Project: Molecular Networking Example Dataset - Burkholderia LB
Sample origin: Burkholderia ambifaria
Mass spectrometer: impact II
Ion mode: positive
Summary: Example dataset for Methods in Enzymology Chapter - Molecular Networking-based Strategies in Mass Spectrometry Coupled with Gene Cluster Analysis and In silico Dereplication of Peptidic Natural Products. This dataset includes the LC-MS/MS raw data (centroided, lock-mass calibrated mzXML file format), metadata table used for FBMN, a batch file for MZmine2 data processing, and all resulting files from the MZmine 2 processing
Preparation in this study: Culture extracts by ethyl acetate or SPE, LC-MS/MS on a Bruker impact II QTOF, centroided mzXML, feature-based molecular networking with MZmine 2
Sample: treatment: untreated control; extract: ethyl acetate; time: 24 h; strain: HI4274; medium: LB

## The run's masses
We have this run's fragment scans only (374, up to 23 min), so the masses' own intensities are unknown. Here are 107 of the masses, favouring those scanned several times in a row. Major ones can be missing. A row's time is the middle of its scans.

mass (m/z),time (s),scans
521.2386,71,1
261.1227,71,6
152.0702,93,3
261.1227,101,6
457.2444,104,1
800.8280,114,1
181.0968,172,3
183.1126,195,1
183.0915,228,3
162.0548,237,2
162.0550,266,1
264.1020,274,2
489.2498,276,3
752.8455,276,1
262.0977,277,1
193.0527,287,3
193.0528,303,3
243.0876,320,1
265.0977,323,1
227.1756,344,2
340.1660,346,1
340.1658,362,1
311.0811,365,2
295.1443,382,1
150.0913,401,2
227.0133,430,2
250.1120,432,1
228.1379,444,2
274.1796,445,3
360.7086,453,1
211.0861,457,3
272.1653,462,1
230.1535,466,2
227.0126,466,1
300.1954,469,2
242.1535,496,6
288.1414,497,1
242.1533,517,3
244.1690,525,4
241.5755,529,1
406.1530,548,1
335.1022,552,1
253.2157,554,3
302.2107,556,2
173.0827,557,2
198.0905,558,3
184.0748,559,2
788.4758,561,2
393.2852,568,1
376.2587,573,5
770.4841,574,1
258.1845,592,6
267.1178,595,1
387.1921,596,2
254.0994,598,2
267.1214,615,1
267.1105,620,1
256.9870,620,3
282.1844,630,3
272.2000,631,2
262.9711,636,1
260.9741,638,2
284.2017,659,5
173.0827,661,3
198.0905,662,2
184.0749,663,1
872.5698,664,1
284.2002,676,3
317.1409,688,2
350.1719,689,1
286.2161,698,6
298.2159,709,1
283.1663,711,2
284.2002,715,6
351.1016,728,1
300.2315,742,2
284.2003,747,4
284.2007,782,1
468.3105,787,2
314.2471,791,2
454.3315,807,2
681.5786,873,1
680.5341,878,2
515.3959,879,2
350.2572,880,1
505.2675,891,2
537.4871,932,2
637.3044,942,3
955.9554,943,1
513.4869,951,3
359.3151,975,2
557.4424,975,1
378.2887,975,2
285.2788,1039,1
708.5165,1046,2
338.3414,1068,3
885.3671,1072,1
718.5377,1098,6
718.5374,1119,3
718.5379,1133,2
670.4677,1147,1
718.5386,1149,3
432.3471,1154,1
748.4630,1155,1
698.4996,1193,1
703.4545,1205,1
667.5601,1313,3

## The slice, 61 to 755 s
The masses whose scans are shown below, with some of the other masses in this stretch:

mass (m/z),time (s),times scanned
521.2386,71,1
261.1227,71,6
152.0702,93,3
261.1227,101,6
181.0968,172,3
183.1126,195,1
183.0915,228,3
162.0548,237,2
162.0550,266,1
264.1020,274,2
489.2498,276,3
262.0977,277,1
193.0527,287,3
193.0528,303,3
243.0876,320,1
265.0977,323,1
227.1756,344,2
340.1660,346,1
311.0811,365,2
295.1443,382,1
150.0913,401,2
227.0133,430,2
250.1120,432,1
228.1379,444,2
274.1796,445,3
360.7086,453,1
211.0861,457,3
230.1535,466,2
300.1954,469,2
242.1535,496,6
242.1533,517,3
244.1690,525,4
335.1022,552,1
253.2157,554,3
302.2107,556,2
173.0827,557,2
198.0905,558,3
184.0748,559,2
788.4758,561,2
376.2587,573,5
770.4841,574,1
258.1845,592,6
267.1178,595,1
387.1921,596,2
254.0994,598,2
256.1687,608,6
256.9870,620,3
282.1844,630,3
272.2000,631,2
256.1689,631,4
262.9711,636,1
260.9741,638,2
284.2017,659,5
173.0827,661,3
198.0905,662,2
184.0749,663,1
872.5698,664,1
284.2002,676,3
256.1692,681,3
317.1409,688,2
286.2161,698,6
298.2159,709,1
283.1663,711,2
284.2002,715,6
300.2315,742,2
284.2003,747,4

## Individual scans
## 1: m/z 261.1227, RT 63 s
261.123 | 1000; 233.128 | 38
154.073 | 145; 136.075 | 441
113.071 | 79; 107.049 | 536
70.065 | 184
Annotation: Neutral formula C14H16N2O3 ([M+H]+); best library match cyclo(tyrosyl-prolyl), SMILES O=C1C(Cc2ccc(O)cc2)N=C(O)C2CCCN12.
Annotated peaks: 261.123: precursor | 233.128: C13H17N2O2+ (CO lost) | 154.073: C7H10N2O2+• | 136.075: C8H10NO+ tyrosine immonium | 113.071: C5H9N2O+ | 107.049: C7H7O+ hydroxybenzyl | 70.065: C4H8N+ pyrrolinium (proline/pyrrolidine immonium)

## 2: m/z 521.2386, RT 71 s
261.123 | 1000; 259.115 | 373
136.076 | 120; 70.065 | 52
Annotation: Elutes with scan 1, and the two masses fit one molecule, C14H16N2O3, as [M+H]+ there and [2M+H]+ here. So this ion is probably C28H33N4O6+.
Annotated peaks: 261.123: C14H17N2O3+ | 259.115: C10H17N3O5+• | 136.076: C8H10NO+ | 70.065: C4H8N+

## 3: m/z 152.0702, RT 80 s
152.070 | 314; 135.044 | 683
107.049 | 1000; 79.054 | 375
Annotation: Ion formula C8H10NO2+; adduct and structure open. (p = 1.00).
Annotated peaks: 152.070: precursor | 135.044: C8H7O2+ (NH3 lost) | 107.049: C7H7O+ (CH3NO lost) | 79.054: C6H7+ (C2H3NO2 lost)

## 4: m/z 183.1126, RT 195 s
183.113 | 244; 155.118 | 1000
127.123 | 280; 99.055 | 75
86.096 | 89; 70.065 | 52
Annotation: Ion formula C9H15N2O2+; adduct and structure open. (p = 0.99).
Annotated peaks: 183.113: precursor | 155.118: C8H15N2O+ (CO lost) | 127.123: C7H15N2+ (C2O2 lost) | 99.055: C4H7N2O+ (C5H8O lost) | 86.096: C5H12N+ (C4H3NO2 lost) | 70.065: C4H8N+
Chance of each structure for C9H14N2O2 [M+H]+: Cyclo(dehydroala-Leu), C=C1NC(=O)C(CC(C)C)NC1=O 10% | other 90%

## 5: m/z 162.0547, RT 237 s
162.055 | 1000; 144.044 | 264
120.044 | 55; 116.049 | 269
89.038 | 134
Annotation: Likely formula C9H7NO2 ([M+H]+, ion C9H8NO2+). (p = 1.00). Likely class: Quinolines and derivatives.
Annotated peaks: 162.055: precursor | 144.044: C9H6NO+ (H2O lost) | 120.044: C7H6NO+ (C2H2O lost) | 116.049: C8H6N+ (CH2O2 lost) | 89.038: C7H5+ (C2H3NO2 lost)

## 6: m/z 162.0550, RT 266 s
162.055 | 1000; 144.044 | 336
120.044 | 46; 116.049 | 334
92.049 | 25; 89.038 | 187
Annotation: Likely formula C9H7NO2 ([M+H]+, ion C9H8NO2+). (p = 1.00). Likely class: Quinolines and derivatives.
Annotated peaks: 162.055: precursor | 144.044: C9H6NO+ (H2O lost) | 120.044: C7H6NO+ (C2H2O lost) | 116.049: C8H6N+ (CH2O2 lost) | 92.049: C6H6N+ (C3H2O2 lost) | 89.038: C7H5+ (C2H3NO2 lost)

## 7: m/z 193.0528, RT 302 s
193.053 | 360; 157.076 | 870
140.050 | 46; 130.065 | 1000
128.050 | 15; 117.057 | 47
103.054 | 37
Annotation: Likely formula C10H9ClN2 ([M+H]+, ion C10H10ClN2+). (p = 0.96).
Annotated peaks: 193.053: precursor | 157.076: C10H9N2+ (HCl lost) | 130.065: C9H8N+ (CH2ClN lost)

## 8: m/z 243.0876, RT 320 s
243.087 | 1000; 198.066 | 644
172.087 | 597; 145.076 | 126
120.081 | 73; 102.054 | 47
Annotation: C12H10N4O2, seen as [M+H]+; assigned to lumichrome, Cc1cc2nc3[nH]c(=O)[nH]c(=O)c3nc2cc1C. (p = 0.94).
Annotated peaks: 243.087: precursor | 198.066: C11H8N3O+ (CH3NO lost) | 172.087: C10H10N3+ (C2HNO2 lost) | 145.076: C9H9N2+ (C3H2N2O2 lost)
Chance of each structure for C12H10N4O2 [M+H]+: lumichrome, Cc1cc2nc3[nH]c(=O)[nH]c(=O)c3nc2cc1C 94% | other 6%

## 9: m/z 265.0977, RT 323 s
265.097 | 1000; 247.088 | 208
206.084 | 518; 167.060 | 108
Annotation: Likely formula C16H12N2O2 ([M+H]+, ion C16H13N2O2+). (p = 0.99).
Annotated peaks: 265.097: precursor | 206.084: C14H10N2+• | 167.060: C11H7N2+ (C5H6O2 lost)

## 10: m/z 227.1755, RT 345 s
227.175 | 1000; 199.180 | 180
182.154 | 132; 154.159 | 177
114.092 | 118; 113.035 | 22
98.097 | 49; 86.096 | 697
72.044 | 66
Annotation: Ion formula C12H23N2O2+; adduct and structure open. (p = 1.00).
Annotated peaks: 227.175: precursor | 199.180: C11H23N2O+ (CO lost) | 182.154: C11H20NO+ (CH3NO lost) | 154.159: C10H20N+ (C2H3NO2 lost) | 114.092: C6H12NO+ | 98.097: C6H12N+ | 86.096: C5H12N+ | 72.044: C3H6NO+

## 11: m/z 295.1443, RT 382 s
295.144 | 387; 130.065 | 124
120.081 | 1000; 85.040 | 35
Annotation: Likely formula C18H18N2O2 ([M+H]+, ion C18H19N2O2+). (p = 0.87).
Annotated peaks: 295.144: precursor | 130.065: C9H8N+ | 120.081: C8H10N+

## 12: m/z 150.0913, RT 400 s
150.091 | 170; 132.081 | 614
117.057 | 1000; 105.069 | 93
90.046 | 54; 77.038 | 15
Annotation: Likely formula C9H11NO ([M+H]+, ion C9H12NO+). (p = 0.99).
Annotated peaks: 150.091: precursor | 132.081: C9H10N+ (H2O lost) | 117.057: C8H7N+• | 105.069: C8H9+ (CH3NO lost)
Chance of each structure for C9H11NO [M+H]+: Cathinone, CC(N)C(=O)c1ccccc1 36% | 2-amino-1-(4-methylphenyl)ethanone, Cc1ccc(C(=O)CN)cc1 5% | 2-(methylamino)-1-phenylethanone, CNCC(=O)c1ccccc1 4% | other 55%

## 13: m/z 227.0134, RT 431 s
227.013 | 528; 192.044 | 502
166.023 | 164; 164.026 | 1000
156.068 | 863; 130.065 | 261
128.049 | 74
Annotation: Likely formula C10H8Cl2N2 ([M+H]+, ion C10H9Cl2N2+). (p = 0.97).
Annotated peaks: 227.013: precursor | 192.044: C10H9ClN2+• | 164.026: C9H7ClN+ (CH2ClN lost) | 130.065: C9H8N+ (CHCl2N lost) | 128.049: C9H6N+ (CH3Cl2N lost)
Chance of each structure for C10H8Cl2N2 [M+H]+: aminopyrrolnitrin, Nc1c(Cl)cccc1-c1c[nH]cc1Cl 40% | 3,7-dichloronaphthalene-2,6-diamine, Nc1cc2cc(Cl)c(N)cc2cc1Cl 3% | other 57%

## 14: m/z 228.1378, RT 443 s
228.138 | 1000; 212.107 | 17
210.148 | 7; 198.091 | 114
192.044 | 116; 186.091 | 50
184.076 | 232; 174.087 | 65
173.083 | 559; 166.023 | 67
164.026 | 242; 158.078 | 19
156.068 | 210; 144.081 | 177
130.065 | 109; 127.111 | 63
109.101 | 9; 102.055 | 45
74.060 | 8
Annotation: Low-mass fragments fit 144.081 C10H10N+, 130.065 C9H8N+. No confident formula. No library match.

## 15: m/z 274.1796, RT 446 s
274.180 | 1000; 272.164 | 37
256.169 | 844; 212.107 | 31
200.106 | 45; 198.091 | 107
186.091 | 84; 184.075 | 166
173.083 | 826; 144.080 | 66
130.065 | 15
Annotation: Likely formula C17H23NO2 ([M+H]+, ion C17H24NO2+). (p = 0.98).
Annotated peaks: 274.180: precursor | 256.169: C17H22NO+ (H2O lost) | 200.106: C13H14NO+ (C4H10O lost) | 186.091: C12H12NO+ (C5H12O lost) | 173.083: C11H11NO+• | 144.080: C10H10N+
Chance of each structure for C17H23NO2 [M+H]+: Cc1c(CCCCCCCO)[nH]c2ccccc2c1=O (in silico) 10% | Cc1c(CCCCCC(C)O)[nH]c2ccccc2c1=O (in silico) 3% | other 87%

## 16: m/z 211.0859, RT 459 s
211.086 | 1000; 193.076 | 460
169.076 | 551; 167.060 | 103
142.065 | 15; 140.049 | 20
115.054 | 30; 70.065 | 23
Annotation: C13H10N2O, seen as [M+H]+; assigned to 1-acetyl beta carboline, CC(=O)c1nccc2c1[nH]c1ccccc12. (p = 0.93). Likely class: Harmala alkaloids.
Annotated peaks: 211.086: precursor | 193.076: C13H9N2+ (H2O lost) | 169.076: C11H9N2+ (C2H2O lost) | 167.060: C11H7N2+ (C2H4O lost) | 115.054: C9H7+ (C4H4N2O lost)
Chance of each structure for C13H10N2O [M+H]+: 1-acetyl beta carboline, CC(=O)c1nccc2c1[nH]c1ccccc12 93% | other 7%

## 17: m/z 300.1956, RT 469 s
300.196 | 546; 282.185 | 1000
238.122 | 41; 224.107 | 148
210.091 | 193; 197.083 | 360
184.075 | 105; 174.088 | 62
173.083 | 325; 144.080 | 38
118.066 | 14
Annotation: Likely formula C19H25NO2 ([M+H]+, ion C19H26NO2+). (p = 0.95).
Annotated peaks: 300.196: precursor | 282.185: C19H24NO+ (H2O lost) | 238.122: C16H16NO+ | 197.083: C13H11NO+• | 184.075: C12H10NO+ | 173.083: C11H11NO+•
Chance of each structure for C19H25NO2 [M+H]+: 2-[(E)-1-hydroxynon-2-enyl]-3-methyl-1H-quinolin-4-one, CCCCCCC=CC(O)c1[nH]c2ccccc2c(=O)c1C 6% | CCCCCC(O)C=CCc1[nH]c2ccccc2c(=O)c1C (in silico) 6% | other 88%

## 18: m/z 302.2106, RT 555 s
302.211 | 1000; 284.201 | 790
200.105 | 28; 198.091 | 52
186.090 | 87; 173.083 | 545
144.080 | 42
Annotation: Likely formula C19H27NO2 ([M+H]+, ion C19H28NO2+). (p = 0.96).
Annotated peaks: 302.211: precursor | 284.201: C19H26NO+ (H2O lost) | 186.090: C12H12NO+ | 173.083: C11H11NO+• | 144.080: C10H10N+
Chance of each structure for C19H27NO2 [M+H]+: CCCCCCCCCc1c(C)c(O)c2ccccc2[n+]1[O-] 26% | Cc1c(CCCCCCCCCO)[nH]c2ccccc2c1=O (in silico) 4% | other 70%

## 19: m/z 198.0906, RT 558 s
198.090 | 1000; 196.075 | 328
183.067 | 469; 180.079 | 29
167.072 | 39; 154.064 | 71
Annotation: Ion formula C13H12NO+; adduct and structure open. (p = 1.00).
Annotated peaks: 198.090: precursor | 183.067: C12H9NO+• | 154.064: C11H8N+ (C2H4O lost)

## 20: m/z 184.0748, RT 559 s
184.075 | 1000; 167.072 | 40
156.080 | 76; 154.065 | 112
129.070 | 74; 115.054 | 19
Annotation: Likely formula C12H9NO ([M+H]+, ion C12H10NO+). (p = 0.98).
Annotated peaks: 184.075: precursor | 167.072: C12H9N+• | 156.080: C11H10N+ (CO lost) | 154.065: C11H8N+ (CH2O lost) | 129.070: C10H9+ (C2HNO lost) | 115.054: C9H7+ (C3H3NO lost)

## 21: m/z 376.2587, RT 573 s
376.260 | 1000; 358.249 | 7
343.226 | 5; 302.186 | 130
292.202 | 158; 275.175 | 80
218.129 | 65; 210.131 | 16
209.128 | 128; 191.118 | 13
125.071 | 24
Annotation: Ion formula C21H34N3O3+; adduct and structure open. (p = 0.94). Likely class: Benzene and substituted derivatives.
Annotated peaks: 376.260: precursor | 358.249: C21H32N3O2+ (H2O lost) | 302.186: C17H24N3O2+ (C4H10O lost) | 292.202: C16H26N3O2+ (C5H8O lost) | 275.175: C16H23N2O2+ | 218.129: C12H16N3O+ | 209.128: C11H17N2O2+ | 191.118: C11H15N2O+ | 125.071: C6H9N2O+

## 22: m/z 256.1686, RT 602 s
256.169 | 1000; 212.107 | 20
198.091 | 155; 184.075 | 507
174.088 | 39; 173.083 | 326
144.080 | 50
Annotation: C17H21NO, [M+H]+: 2-(2-Heptenyl)-3-methyl-4-quinolinol or an isomer (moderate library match). CCCCC=CCc1[nH]c2ccccc2c(=O)c1C.
Annotated peaks: 256.169: precursor | 212.107: C14H14NO+ (C3H8 lost) | 198.091: C13H12NO+ (C4H10 lost) | 184.075: C12H10NO+ (C5H12 lost) | 173.083: C11H11NO+• | 144.080: C10H10N+

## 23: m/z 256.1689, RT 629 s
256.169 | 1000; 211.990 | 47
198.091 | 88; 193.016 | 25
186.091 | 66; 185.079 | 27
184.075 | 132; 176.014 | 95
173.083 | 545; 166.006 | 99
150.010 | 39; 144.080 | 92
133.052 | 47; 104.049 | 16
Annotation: Ion formula C17H22NO+; adduct and structure open. (p = 1.00).
Annotated peaks: 256.169: precursor | 198.091: C13H12NO+ (C4H10 lost) | 186.091: C12H12NO+ (C5H10 lost) | 184.075: C12H10NO+ (C5H12 lost) | 173.083: C11H11NO+• | 144.080: C10H10N+

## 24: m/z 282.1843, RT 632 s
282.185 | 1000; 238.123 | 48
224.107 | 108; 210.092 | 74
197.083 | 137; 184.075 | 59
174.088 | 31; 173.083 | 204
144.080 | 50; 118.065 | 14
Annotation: Likely formula C19H23NO ([M+H]+, ion C19H24NO+). (p = 0.90).
Annotated peaks: 282.185: precursor | 238.123: C16H16NO+ (C3H8 lost) | 224.107: C15H14NO+ (C4H10 lost) | 210.092: C14H12NO+ (C5H12 lost) | 197.083: C13H11NO+• | 184.075: C12H10NO+ (C7H14 lost) | 173.083: C11H11NO+• | 144.080: C10H10N+ | 118.065: C8H8N+
Chance of each structure: CCCCC=CC=CCc1[nH]c2ccccc2c(=O)c1C as [M+H]+ (in silico) 16% | 1-hydroxy-3-methyl-2-[(E)-non-2-enyl]quinolin-4-one, CCCCCCC=CCc1c(C)c(=O)c2ccccc2n1O as [M+H-H2O]+ 4% | other 80%

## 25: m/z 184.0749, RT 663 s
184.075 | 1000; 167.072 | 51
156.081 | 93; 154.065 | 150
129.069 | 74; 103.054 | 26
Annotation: Likely formula C12H9NO ([M+H]+, ion C12H10NO+). (p = 0.98).
Annotated peaks: 184.075: precursor | 167.072: C12H9N+• | 156.081: C11H10N+ (CO lost) | 154.065: C11H8N+ (CH2O lost) | 129.069: C10H9+ (C2HNO lost) | 103.054: C8H7+ (C4H3NO lost)

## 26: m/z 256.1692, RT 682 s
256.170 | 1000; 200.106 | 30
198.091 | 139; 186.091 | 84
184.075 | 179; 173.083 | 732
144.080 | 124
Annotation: [M+H]+ of C17H21NO. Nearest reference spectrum 2-(2-Heptenyl)-3-methyl-4-quinolinol, CCCCC=CCc1[nH]c2ccccc2c(=O)c1C; the fit is partial, so an isomer is as likely.
Annotated peaks: 256.170: precursor | 200.106: C13H14NO+ (C4H8 lost) | 198.091: C13H12NO+ (C4H10 lost) | 186.091: C12H12NO+ (C5H10 lost) | 184.075: C12H10NO+ (C5H12 lost) | 173.083: C11H11NO+• | 144.080: C10H10N+

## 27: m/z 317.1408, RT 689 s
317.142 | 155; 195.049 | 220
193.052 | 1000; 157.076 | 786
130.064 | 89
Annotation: Likely formula C18H21ClN2O ([M+H]+, ion C18H22ClN2O+). (p = 0.96).
Annotated peaks: 317.142: precursor | 193.052: C10H10ClN2+ | 157.076: C10H9N2+ | 130.064: C9H8N+
Chance of each structure for C18H21ClN2O [M+H]+: Cc1cc(Cl)c(NC(=O)CC2CCCCC2)c2cccnc12 (in silico) 14% | other 86%

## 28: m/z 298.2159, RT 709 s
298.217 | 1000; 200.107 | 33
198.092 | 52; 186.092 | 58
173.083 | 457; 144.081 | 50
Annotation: Likely formula C20H27NO ([M+H]+, ion C20H28NO+). (p = 0.99).
Annotated peaks: 298.217: precursor | 200.107: C13H14NO+ (C7H14 lost) | 198.092: C13H12NO+ | 186.092: C12H12NO+ | 173.083: C11H11NO+• | 144.081: C10H10N+
Chance of each structure for C20H27NO [M+H]+: 2-[(E)-dec-1-enyl]-1-methylquinolin-4-one, CCCCCCCCC=Cc1cc(=O)c2ccccc2n1C 12% | 3-ethyl-2-non-1-enyl-1H-quinolin-4-one, CCCCCCCC=Cc1[nH]c2ccccc2c(=O)c1CC 7% | 2-dec-2-enyl-3-methyl-1H-quinolin-4-one, CCCCCCCC=CCc1[nH]c2ccccc2c(=O)c1C (in silico) 5% | other 76%

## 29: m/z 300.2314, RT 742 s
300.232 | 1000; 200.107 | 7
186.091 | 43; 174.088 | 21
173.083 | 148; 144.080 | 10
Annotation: Likely formula C20H29NO ([M+H]+, ion C20H30NO+). (p = 0.99).
Annotated peaks: 300.232: precursor | 200.107: C13H14NO+ | 186.091: C12H12NO+ | 173.083: C11H11NO+• | 144.080: C10H10N+
Chance of each structure for C20H29NO [M+H]+: 1-methyl-2-n-decylquinolin-4(1h)-one, CCCCCCCCCCc1cc(=O)c2ccccc2n1C 14% | other 86%

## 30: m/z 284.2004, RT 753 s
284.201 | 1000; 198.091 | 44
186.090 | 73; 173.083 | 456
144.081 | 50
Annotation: Likely formula C19H25NO ([M+H]+, ion C19H26NO+). (p = 0.99).
Annotated peaks: 284.201: precursor | 198.091: C13H12NO+ (C6H14 lost) | 186.090: C12H12NO+ (C7H14 lost) | 173.083: C11H11NO+• | 144.081: C10H10N+
Chance of each structure for C19H25NO [M+H]+: 3-methyl-2-[(E)-non-2-enyl]-1H-quinolin-4-one, CCCCCCC=CCc1[nH]c2ccccc2c(=O)c1C 48% | other 52%

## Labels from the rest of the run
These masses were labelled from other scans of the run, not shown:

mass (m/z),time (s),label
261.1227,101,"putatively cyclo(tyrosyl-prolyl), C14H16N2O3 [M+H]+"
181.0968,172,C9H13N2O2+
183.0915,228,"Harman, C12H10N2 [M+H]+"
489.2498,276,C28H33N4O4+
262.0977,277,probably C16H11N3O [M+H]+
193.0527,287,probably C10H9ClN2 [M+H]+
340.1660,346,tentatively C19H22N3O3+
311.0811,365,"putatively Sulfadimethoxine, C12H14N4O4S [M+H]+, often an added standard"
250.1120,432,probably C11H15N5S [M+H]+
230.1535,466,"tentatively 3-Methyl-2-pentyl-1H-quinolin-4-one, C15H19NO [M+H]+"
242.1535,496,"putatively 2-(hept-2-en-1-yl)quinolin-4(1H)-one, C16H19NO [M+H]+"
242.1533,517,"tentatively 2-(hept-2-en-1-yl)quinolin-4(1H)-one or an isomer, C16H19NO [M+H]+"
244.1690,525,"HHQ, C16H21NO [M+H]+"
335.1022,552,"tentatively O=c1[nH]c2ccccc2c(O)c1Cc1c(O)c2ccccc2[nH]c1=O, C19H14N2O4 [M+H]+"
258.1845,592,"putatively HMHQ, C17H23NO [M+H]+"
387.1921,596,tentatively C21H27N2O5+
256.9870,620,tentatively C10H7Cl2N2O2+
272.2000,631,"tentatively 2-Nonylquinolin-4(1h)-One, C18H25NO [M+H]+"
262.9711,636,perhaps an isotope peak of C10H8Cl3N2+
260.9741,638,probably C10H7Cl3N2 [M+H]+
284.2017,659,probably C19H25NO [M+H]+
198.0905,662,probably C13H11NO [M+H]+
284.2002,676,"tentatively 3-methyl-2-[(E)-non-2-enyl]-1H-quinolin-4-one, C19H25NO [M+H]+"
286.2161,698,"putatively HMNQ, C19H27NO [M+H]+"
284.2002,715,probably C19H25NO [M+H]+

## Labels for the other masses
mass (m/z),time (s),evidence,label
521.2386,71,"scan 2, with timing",probably [2M+H]+ of the molecule that gives 261.1227 (putatively cyclo(tyrosyl-prolyl))
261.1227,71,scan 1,"putatively cyclo(tyrosyl-prolyl), C14H16N2O3 [M+H]+"
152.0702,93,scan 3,C8H10NO2+
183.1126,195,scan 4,C9H15N2O2+
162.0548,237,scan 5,probably C9H7NO2 [M+H]+
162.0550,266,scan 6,probably C9H7NO2 [M+H]+
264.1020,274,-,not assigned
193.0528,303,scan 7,probably C10H9ClN2 [M+H]+
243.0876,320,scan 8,"lumichrome, C12H10N4O2 [M+H]+"
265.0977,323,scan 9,probably C16H12N2O2 [M+H]+
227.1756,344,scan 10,C12H23N2O2+
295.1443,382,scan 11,probably C18H18N2O2 [M+H]+
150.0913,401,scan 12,probably C9H11NO [M+H]+
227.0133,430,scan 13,probably C10H8Cl2N2 [M+H]+
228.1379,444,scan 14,not assigned
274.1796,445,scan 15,probably C17H23NO2 [M+H]+
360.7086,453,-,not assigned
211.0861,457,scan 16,"1-acetyl beta carboline, C13H10N2O [M+H]+"
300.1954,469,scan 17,probably C19H25NO2 [M+H]+
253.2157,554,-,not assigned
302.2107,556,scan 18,probably C19H27NO2 [M+H]+
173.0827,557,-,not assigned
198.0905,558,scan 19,C13H12NO+
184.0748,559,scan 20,probably C12H9NO [M+H]+
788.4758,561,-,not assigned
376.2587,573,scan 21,C21H34N3O3+
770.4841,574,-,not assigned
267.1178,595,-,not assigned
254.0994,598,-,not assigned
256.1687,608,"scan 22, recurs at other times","tentatively 2-(2-Heptenyl)-3-methyl-4-quinolinol or an isomer, C17H21NO [M+H]+ (perhaps background, or a peak's tail)"
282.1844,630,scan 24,probably C19H23NO [M+H]+
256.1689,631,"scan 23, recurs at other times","C17H22NO+ (perhaps background, or a peak's tail)"
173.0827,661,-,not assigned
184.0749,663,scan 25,probably C12H9NO [M+H]+
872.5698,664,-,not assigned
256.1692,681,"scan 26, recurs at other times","tentatively 2-(2-Heptenyl)-3-methyl-4-quinolinol or an isomer, C17H21NO [M+H]+ (perhaps background, or a peak's tail)"
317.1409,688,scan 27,probably C18H21ClN2O [M+H]+
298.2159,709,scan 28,probably C20H27NO [M+H]+
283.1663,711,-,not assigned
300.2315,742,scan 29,probably C20H29NO [M+H]+
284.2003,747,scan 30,probably C19H25NO [M+H]+

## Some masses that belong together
- At 71 s, 2 masses probably come from one molecule, putatively cyclo(tyrosyl-prolyl) (C14H16N2O3): 261.1227 [M+H]+ and 521.2386 [2M+H]+.